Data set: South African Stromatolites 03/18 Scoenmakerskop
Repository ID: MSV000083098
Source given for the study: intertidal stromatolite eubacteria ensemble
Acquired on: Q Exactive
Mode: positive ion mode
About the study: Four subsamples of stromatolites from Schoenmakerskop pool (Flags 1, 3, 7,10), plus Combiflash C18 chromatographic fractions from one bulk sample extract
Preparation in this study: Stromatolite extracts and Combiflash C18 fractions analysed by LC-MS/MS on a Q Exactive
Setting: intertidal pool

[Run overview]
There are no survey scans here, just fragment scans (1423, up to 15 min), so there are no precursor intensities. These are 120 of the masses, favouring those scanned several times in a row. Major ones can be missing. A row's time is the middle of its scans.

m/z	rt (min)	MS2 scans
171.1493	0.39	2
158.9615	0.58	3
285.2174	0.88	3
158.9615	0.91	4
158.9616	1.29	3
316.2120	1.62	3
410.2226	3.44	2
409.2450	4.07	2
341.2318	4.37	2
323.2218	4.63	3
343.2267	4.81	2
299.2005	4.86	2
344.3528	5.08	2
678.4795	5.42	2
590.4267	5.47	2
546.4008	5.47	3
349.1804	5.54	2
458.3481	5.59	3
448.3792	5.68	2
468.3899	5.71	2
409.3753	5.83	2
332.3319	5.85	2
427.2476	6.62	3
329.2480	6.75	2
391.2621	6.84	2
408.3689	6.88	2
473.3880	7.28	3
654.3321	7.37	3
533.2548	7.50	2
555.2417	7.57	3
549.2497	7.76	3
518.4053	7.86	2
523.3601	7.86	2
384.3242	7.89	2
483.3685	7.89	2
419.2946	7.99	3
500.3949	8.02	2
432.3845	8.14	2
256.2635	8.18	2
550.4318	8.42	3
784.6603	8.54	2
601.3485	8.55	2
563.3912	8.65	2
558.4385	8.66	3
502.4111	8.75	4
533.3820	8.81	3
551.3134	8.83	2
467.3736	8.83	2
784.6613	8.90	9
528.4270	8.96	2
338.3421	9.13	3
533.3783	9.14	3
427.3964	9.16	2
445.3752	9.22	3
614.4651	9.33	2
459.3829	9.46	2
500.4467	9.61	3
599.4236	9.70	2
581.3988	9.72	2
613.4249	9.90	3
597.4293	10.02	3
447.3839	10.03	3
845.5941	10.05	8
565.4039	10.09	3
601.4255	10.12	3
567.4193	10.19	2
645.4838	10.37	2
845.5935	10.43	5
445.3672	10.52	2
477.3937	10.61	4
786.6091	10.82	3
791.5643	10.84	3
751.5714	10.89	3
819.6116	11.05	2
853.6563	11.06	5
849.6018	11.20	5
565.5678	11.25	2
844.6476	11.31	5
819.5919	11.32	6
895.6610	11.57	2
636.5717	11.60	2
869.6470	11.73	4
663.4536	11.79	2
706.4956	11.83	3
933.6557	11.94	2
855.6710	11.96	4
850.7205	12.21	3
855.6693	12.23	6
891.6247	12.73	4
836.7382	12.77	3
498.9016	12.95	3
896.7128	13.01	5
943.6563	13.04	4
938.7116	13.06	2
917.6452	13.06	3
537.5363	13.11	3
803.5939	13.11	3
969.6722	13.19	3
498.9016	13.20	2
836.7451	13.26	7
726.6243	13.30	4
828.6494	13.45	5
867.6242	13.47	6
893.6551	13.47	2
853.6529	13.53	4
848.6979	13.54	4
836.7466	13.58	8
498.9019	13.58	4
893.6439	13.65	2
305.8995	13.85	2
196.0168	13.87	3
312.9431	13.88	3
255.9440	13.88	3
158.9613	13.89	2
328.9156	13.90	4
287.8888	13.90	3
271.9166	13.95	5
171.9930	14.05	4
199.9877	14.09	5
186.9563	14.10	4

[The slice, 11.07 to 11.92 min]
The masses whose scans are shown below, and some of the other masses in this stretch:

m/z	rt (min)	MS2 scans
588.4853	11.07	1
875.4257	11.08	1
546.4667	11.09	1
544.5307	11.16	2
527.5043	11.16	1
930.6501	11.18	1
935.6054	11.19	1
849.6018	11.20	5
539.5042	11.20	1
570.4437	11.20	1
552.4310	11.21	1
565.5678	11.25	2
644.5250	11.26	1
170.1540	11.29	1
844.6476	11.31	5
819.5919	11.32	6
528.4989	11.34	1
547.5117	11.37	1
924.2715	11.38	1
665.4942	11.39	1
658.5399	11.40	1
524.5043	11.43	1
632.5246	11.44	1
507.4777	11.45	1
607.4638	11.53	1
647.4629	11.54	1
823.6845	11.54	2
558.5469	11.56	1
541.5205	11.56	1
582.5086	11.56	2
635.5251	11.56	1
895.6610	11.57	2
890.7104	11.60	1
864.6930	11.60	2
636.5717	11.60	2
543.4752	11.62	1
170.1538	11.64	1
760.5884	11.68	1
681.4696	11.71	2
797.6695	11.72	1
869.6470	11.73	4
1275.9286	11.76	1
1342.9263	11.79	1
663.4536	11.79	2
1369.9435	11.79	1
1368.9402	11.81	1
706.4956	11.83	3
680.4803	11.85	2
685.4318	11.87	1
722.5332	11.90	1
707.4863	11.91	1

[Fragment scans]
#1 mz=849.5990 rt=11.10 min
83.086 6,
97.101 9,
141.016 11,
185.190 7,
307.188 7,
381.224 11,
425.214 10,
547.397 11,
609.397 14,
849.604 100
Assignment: Fragments with one fitting formula: 97.101 C7H13+, 83.086 C6H11+.

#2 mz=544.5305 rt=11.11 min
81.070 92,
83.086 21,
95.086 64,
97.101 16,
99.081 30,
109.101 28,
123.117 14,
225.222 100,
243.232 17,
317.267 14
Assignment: Ion C33H70NO4+, likely [M+NH4]+ of C33H66O4; structure open. Class: Glycerolipids.
Peak formulas, by exact mass:
  81.070: C6H9+
  83.086: C6H11+
  95.086: C7H11+
  97.101: C7H13+
  99.081: C6H11O+
  109.101: C8H13+
  123.117: C9H15+
  225.222: C15H29O+
  243.232: C15H31O2+

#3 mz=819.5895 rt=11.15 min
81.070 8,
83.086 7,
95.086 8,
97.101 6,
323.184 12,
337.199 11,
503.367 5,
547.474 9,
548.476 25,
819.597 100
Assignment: Fragments with one fitting formula: 97.101 C7H13+, 95.086 C7H11+, 83.086 C6H11+, 81.070 C6H9+.

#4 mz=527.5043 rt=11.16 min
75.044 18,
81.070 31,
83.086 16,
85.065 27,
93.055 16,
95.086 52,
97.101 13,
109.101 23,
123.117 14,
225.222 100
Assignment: Elutes with scan 2, and together they fit one molecule, C33H66O4, as [M+NH4]+ there and [M+H]+ here. So this ion is probably C33H67O4+.
Peak formulas, by exact mass:
  75.044: C3H7O2+
  81.070: C6H9+
  83.086: C6H11+
  85.065: C5H9O+
  93.055: C3H9O3+
  95.086: C7H11+
  97.101: C7H13+
  109.101: C8H13+
  123.117: C9H15+
  225.222: C15H29O+

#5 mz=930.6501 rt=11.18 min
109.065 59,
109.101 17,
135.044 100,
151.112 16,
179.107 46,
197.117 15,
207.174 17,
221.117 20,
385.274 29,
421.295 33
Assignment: Fragments with one fitting formula: 151.112 C10H15O+, 109.101 C8H13+, 109.065 C7H9O+.

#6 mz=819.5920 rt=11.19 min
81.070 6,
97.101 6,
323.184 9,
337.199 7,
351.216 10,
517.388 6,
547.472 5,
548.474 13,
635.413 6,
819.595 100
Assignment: Fragments with one fitting formula: 97.101 C7H13+, 81.070 C6H9+.

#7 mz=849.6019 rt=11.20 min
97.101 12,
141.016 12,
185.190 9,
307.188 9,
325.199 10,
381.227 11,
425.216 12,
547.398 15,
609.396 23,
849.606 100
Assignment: Fragments with one fitting formula: 97.101 C7H13+.

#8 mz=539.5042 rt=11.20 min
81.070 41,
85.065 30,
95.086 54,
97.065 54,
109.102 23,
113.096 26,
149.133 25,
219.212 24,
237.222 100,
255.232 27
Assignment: Composition C34H67O4+; not identified further. Class: Glycerolipids.
Peak formulas, by exact mass:
  81.070: C6H9+
  85.065: C5H9O+
  95.086: C7H11+
  97.065: C6H9O+
  109.102: C8H13+
  113.096: C7H13O+
  149.133: C11H17+
  219.212: C16H27+
  237.222: C16H29O+
  255.232: C16H31O2+

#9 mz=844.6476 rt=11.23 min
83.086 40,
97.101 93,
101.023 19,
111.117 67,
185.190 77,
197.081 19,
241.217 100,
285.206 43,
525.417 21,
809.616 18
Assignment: Fragments with one fitting formula: 111.117 C8H15+, 101.023 C4H5O3+, 97.101 C7H13+, 83.086 C6H11+.

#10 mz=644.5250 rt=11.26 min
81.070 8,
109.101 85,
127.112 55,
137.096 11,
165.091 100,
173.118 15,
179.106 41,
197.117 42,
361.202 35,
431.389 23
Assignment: Best ion formula, uncertain: C40H70NO5+. Another ion of the same compound would help confirm this.
Peak formulas, by exact mass:
  81.070: C6H9+
  109.101: C8H13+
  127.112: C8H15O+
  137.096: C9H13O+
  165.091: C10H13O2+
  173.118: C9H17O3+
  179.106: C11H15O2+
  197.117: C11H17O3+
  361.202: C21H29O5+
  431.389: C29H51O2+

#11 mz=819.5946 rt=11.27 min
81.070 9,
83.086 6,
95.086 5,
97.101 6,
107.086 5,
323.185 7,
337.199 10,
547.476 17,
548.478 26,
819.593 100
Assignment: Fragments with one fitting formula: 107.086 C8H11+, 97.101 C7H13+, 95.086 C7H11+, 83.086 C6H11+, 81.070 C6H9+.

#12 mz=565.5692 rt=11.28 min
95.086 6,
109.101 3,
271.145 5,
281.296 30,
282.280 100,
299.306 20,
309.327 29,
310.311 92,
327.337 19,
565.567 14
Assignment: Likely N-[2-(hexadecanoylamino)ethyl]octadecanamide, CCCCCCCCCCCCCCCCCC(=O)NCCNC(=O)CCCCCCCCCCCCCCC or a close isomer (C36H72N2O2, [M+H]+). Class: Fatty Acyls.
Peak formulas, by exact mass:
  95.086: C7H11+
  281.296: C18H37N2+
  282.280: C18H36NO+
  299.306: C18H39N2O+
  309.327: C20H41N2+
  310.311: C20H40NO+
  327.337: C20H43N2O+
  565.567: C36H73N2O2+ precursor

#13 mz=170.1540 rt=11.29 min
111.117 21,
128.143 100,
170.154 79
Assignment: Ion C10H20NO+, likely [M+H]+ of C10H19NO; structure open.
Peak formulas, by exact mass:
  111.117: C8H15+ (loss of C2H5NO)
  128.143: C8H18N+ (loss of C2H2O)
  170.154: C10H20NO+ precursor

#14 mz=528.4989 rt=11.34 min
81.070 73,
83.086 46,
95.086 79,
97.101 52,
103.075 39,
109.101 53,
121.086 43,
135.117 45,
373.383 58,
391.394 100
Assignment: Best ion formula, uncertain: C32H66NO4+.
Peak formulas, by exact mass:
  81.070: C6H9+
  83.086: C6H11+
  95.086: C7H11+
  97.101: C7H13+
  103.075: C5H11O2+
  109.101: C8H13+
  121.086: C5H13O3+
  135.117: C10H15+

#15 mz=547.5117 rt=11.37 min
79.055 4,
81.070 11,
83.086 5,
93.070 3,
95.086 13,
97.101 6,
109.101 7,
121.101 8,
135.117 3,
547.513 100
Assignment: Fragments with one fitting formula: 135.117 C10H15+, 121.101 C9H13+, 109.101 C8H13+, 97.101 C7H13+, 95.086 C7H11+, 93.070 C7H9+, 83.086 C6H11+, 81.070 C6H9+, 79.055 C6H7+.

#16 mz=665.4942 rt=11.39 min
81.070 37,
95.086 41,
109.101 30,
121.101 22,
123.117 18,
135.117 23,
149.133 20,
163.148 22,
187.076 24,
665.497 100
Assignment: Candidate ion formulas, none certain: C46H65O3+, score 0.84. The first would be C46H64O3 as [M+H]+. Assuming C46H65O3+: fragments: 187.076 C12H11O2+, 163.148 C12H19+, 149.133 C11H17+, 135.117 C10H15+, 123.117 C9H15+, 121.101 C9H13+, 109.101 C8H13+, 95.086 C7H11+, 81.070 C6H9+.

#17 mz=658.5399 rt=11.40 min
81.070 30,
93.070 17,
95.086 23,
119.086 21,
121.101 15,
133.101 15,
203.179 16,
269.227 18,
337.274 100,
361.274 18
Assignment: Level 3: DG 18:2_20:4 | C41H68O5 | [M+NH4]+.
Peak formulas, by exact mass:
  81.070: C6H9+
  93.070: C7H9+
  95.086: C7H11+
  119.086: C9H11+
  121.101: C9H13+
  133.101: C10H13+
  203.179: C15H23+
  269.227: C20H29+
  337.274: C21H37O3+
  361.274: C23H37O3+

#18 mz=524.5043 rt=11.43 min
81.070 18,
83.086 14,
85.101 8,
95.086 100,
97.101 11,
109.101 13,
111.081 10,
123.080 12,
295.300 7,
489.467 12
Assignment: Ion C33H66NO3+, likely [M+NH4]+ of C33H62O3; structure open.
Peak formulas, by exact mass:
  81.070: C6H9+
  83.086: C6H11+
  85.101: C6H13+
  95.086: C7H11+
  97.101: C7H13+
  109.101: C8H13+
  111.081: C7H11O+
  123.080: C8H11O+
  295.300: C20H39O+
  489.467: C33H61O2+ (loss of H2O + NH3)

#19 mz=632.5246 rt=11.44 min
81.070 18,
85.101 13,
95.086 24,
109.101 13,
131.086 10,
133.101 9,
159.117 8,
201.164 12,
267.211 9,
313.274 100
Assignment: Best ion formula, uncertain: C39H70NO5+.
Peak formulas, by exact mass:
  81.070: C6H9+
  85.101: C6H13+
  95.086: C7H11+
  109.101: C8H13+
  131.086: C10H11+
  133.101: C10H13+
  159.117: C12H15+
  201.164: C15H21+
  267.211: C20H27+
  313.274: C19H37O3+

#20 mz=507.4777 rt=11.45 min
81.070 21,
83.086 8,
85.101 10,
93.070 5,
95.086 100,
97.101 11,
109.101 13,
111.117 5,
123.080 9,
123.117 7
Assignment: Elutes with scan 18, and the two masses fit one molecule, C33H62O3, as [M+NH4]+ there and [M+H]+ here. So this ion is probably C33H63O3+.
Peak formulas, by exact mass:
  81.070: C6H9+
  83.086: C6H11+
  85.101: C6H13+
  93.070: C7H9+
  95.086: C7H11+
  97.101: C7H13+
  109.101: C8H13+
  111.117: C8H15+
  123.080: C8H11O+
  123.117: C9H15+

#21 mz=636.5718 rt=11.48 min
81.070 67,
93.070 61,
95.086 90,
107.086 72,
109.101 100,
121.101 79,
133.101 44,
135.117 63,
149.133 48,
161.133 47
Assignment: Ion C43H74NO2+, likely [M+NH4]+ of C43H70O2; structure open.
Peak formulas, by exact mass:
  81.070: C6H9+
  93.070: C7H9+
  95.086: C7H11+
  107.086: C8H11+
  109.101: C8H13+
  121.101: C9H13+
  133.101: C10H13+
  135.117: C10H15+
  149.133: C11H17+
  161.133: C12H17+

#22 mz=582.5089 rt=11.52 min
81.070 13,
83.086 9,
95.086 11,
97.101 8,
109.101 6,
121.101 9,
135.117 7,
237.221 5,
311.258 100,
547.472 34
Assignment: [M+NH4]+ of DG 16:1_16:1, C35H64O5 (rule-based lipid annotation).
Peak formulas, by exact mass:
  81.070: C6H9+
  83.086: C6H11+
  95.086: C7H11+
  97.101: C7H13+
  109.101: C8H13+
  121.101: C9H13+
  135.117: C10H15+
  237.221: C16H29O+
  311.258: C19H35O3+
  547.472: C35H63O4+ (loss of H2O + NH3)

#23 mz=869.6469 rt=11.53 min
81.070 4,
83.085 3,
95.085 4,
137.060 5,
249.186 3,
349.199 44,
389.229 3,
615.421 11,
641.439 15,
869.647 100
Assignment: Fragments with one fitting formula: 95.085 C7H11+, 83.085 C6H11+, 81.070 C6H9+.

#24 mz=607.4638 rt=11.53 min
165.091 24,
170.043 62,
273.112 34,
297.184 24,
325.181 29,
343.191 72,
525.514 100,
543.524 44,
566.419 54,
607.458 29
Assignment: Not annotated.

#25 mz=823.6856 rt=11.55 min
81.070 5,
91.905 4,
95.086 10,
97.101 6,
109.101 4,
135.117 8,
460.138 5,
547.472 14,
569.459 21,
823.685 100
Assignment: Fragments with one fitting formula: 135.117 C10H15+, 109.101 C8H13+, 97.101 C7H13+, 95.086 C7H11+, 81.070 C6H9+.

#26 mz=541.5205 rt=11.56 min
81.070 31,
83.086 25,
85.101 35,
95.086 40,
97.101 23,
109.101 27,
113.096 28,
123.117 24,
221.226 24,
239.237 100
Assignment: Composition C34H69O4+; not identified further.
Peak formulas, by exact mass:
  81.070: C6H9+
  83.086: C6H11+
  85.101: C6H13+
  95.086: C7H11+
  97.101: C7H13+
  109.101: C8H13+
  113.096: C7H13O+
  123.117: C9H15+
  221.226: C16H29+
  239.237: C16H31O+

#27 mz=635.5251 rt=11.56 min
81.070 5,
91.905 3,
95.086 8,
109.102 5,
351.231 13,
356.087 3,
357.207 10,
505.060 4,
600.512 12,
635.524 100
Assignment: Ion C39H71O6+, likely [M+H]+ of C39H70O6; structure open.

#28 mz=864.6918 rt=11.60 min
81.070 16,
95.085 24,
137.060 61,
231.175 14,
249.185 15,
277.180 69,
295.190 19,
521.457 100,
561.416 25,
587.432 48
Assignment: Fragments with one fitting formula: 95.085 C7H11+, 81.070 C6H9+.

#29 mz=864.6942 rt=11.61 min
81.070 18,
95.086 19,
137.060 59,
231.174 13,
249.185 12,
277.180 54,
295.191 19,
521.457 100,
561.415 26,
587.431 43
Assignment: Fragments with one fitting formula: 95.086 C7H11+, 81.070 C6H9+.

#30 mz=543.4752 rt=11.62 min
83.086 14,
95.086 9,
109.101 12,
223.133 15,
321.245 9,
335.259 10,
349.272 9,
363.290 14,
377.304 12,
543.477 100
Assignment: Best ion formula, uncertain: C34H64NaO3+. Another ion of the same compound would help confirm this.
Peak formulas, by exact mass:
  83.086: C6H11+
  95.086: C7H11+
  109.101: C8H13+
  349.272: C20H38NaO3+
  543.477: C34H64NaO3+ precursor

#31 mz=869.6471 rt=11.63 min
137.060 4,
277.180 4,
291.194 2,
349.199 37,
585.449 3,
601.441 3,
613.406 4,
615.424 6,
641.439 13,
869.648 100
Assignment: Unassigned.

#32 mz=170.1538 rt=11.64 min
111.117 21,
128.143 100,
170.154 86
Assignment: Ion C10H20NO+, likely [M+H]+ of C10H19NO; structure open.
Peak formulas, by exact mass:
  111.117: C8H15+ (loss of C2H5NO)
  128.143: C8H18N+ (loss of C2H2O)
  170.154: C10H20NO+ precursor

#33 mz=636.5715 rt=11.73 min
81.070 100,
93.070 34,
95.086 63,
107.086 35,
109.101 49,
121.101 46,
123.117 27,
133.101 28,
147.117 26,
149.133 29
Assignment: Ion C43H74NO2+, likely [M+NH4]+ of C43H70O2; structure open.
Peak formulas, by exact mass:
  81.070: C6H9+
  93.070: C7H9+
  95.086: C7H11+
  107.086: C8H11+
  109.101: C8H13+
  121.101: C9H13+
  123.117: C9H15+
  133.101: C10H13+
  147.117: C11H15+
  149.133: C11H17+

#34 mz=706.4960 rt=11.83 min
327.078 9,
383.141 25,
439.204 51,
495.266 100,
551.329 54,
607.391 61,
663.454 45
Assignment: Candidate ion formulas, none certain: C44H69NO4P+, score 0.11.

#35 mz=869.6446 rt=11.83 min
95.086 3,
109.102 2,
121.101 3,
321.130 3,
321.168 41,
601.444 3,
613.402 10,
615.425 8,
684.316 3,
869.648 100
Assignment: Fragments with one fitting formula: 121.101 C9H13+, 109.102 C8H13+, 95.086 C7H11+.

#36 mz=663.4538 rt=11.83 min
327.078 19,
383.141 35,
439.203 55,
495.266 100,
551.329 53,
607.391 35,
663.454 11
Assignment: Putatively Tris(2,4-di-tert-butylphenyl)phosphate (C42H63O4P, [M+H]+): CC(C)(C)c1ccc(OP(=O)(Oc2ccc(C(C)(C)C)cc2C(C)(C)C)Oc2ccc(C(C)(C)C)cc2C(C)(C)C)c(C(C)(C)C)c1. (Organic phosphoric acids and derivatives).
Peak formulas, by exact mass:
  383.141: C22H24O4P+
  439.203: C26H32O4P+
  495.266: C30H40O4P+
  551.329: C34H48O4P+
  607.391: C38H56O4P+ (loss of C4H8)
  663.454: C42H64O4P+ precursor

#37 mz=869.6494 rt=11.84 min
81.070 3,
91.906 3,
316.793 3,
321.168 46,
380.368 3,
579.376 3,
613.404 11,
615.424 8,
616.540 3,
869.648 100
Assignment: Fragments with one fitting formula: 81.070 C6H9+.

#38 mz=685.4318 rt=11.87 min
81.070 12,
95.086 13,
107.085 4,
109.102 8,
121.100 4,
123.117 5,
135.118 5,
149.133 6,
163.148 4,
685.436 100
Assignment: Fragments with one fitting formula: 163.148 C12H19+, 149.133 C11H17+, 135.118 C10H15+, 123.117 C9H15+, 109.102 C8H13+, 107.085 C8H11+, 95.086 C7H11+, 81.070 C6H9+. Candidate ion formulas, none certain: C40H61O9+, score 0.50.

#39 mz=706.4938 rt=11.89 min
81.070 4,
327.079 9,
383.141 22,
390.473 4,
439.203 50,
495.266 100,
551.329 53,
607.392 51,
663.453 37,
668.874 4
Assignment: Candidate ion formulas, none certain: C46H64N3O3+, score 0.08.

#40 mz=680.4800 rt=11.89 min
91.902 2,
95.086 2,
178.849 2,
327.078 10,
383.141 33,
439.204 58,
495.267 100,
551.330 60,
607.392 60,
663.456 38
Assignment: Appears at about the same time as scan 36, and the two masses fit one molecule, C42H63O4P, as [M+H]+ there and [M+NH4]+ here. [M+NH4]+ of C42H63O4P, probably Tris(2,4-di-tert-butylphenyl)phosphate, CC(C)(C)c1ccc(OP(=O)(Oc2ccc(C(C)(C)C)cc2C(C)(C)C)Oc2ccc(C(C)(C)C)cc2C(C)(C)C)c(C(C)(C)C)c1. Class: Organic phosphoric acids and derivatives.
Peak formulas, by exact mass:
  327.078: C18H16O4P+
  383.141: C22H24O4P+
  439.204: C26H32O4P+
  495.267: C30H40O4P+
  551.330: C34H48O4P+
  607.392: C38H56O4P+ (loss of C4H11N)
  663.456: C42H64O4P+ (loss of NH3)
Ranked candidates for C42H63O4P [M+NH4]+:
  Tris(2,4-di-tert-butylphenyl)phosphate, CC(C)(C)c1ccc(OP(=O)(Oc2ccc(C(C)(C)C)cc2C(C)(C)C)Oc2ccc(C(C)(C)C)cc2C(C)(C)C)c(C(C)(C)C)c1 0.84
  none of these 0.16

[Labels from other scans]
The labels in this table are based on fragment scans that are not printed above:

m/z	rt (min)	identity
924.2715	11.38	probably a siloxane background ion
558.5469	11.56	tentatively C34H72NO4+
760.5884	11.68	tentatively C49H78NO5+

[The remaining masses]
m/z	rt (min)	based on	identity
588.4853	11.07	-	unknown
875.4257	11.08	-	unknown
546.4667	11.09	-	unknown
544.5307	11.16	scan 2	probably C33H66O4 [M+NH4]+
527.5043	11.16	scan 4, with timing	probably [M+H]+ of the molecule that gives 544.5307 (C33H66O4)
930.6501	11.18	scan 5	unknown
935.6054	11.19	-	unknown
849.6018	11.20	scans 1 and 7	unknown
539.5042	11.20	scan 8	C34H67O4+
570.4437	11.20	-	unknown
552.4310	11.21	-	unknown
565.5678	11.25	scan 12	likely N-[2-(hexadecanoylamino)ethyl]octadecanamide or an isomer, C36H72N2O2 [M+H]+, usually a lab contaminant
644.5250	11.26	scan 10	tentatively C40H70NO5+
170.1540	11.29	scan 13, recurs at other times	probably C10H19NO [M+H]+ (perhaps background, or a peak's tail)
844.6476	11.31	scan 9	unknown
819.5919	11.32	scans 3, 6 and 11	unknown
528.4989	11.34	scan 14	tentatively C32H66NO4+
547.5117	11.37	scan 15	unknown
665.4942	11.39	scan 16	unknown
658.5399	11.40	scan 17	DG 18:2_20:4, C41H68O5 [M+NH4]+
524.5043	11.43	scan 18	probably C33H62O3 [M+NH4]+
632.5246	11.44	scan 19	tentatively C39H70NO5+
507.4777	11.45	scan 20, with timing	probably [M+H]+ of the molecule that gives 524.5043 (C33H62O3)
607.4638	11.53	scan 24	unknown
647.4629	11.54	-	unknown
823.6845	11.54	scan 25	unknown
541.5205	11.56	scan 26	C34H69O4+
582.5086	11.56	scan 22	DG 16:1_16:1, C35H64O5 [M+NH4]+
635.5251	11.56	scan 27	probably C39H70O6 [M+H]+
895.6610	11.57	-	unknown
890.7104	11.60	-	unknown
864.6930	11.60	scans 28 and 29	unknown
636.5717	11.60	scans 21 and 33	probably C43H70O2 [M+NH4]+
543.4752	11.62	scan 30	tentatively C34H64NaO3+
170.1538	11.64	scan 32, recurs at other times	probably C10H19NO [M+H]+ (perhaps background, or a peak's tail)
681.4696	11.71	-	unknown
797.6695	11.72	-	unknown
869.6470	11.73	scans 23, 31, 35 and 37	unknown
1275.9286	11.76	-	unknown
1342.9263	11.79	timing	probably [2M+NH4]+ of the molecule that gives 663.4536 (putatively Tris(2,4-di-tert-butylphenyl)phosphate), usually a lab contaminant
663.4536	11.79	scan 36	putatively Tris(2,4-di-tert-butylphenyl)phosphate, C42H63O4P [M+H]+, usually a lab contaminant
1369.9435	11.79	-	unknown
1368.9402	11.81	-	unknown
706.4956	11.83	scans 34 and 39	unknown
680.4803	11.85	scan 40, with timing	probably [M+NH4]+ of the molecule that gives 663.4536 (putatively Tris(2,4-di-tert-butylphenyl)phosphate), usually a lab contaminant
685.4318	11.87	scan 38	unknown
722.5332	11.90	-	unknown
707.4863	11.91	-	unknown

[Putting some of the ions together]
- At 11.16 min, 2 masses probably come from one molecule, C33H66O4: 544.5307 [M+NH4]+ and 527.5043 [M+H]+.
- At 11.43 min, 2 masses probably come from one molecule, C33H62O3: 524.5043 [M+NH4]+ and 507.4777 [M+H]+.
- At 11.79 min, 3 masses probably come from one molecule, putatively Tris(2,4-di-tert-butylphenyl)phosphate (C42H63O4P), usually a lab contaminant: 663.4536 [M+H]+, 680.4803 [M+NH4]+ and 1342.9263 [2M+NH4]+.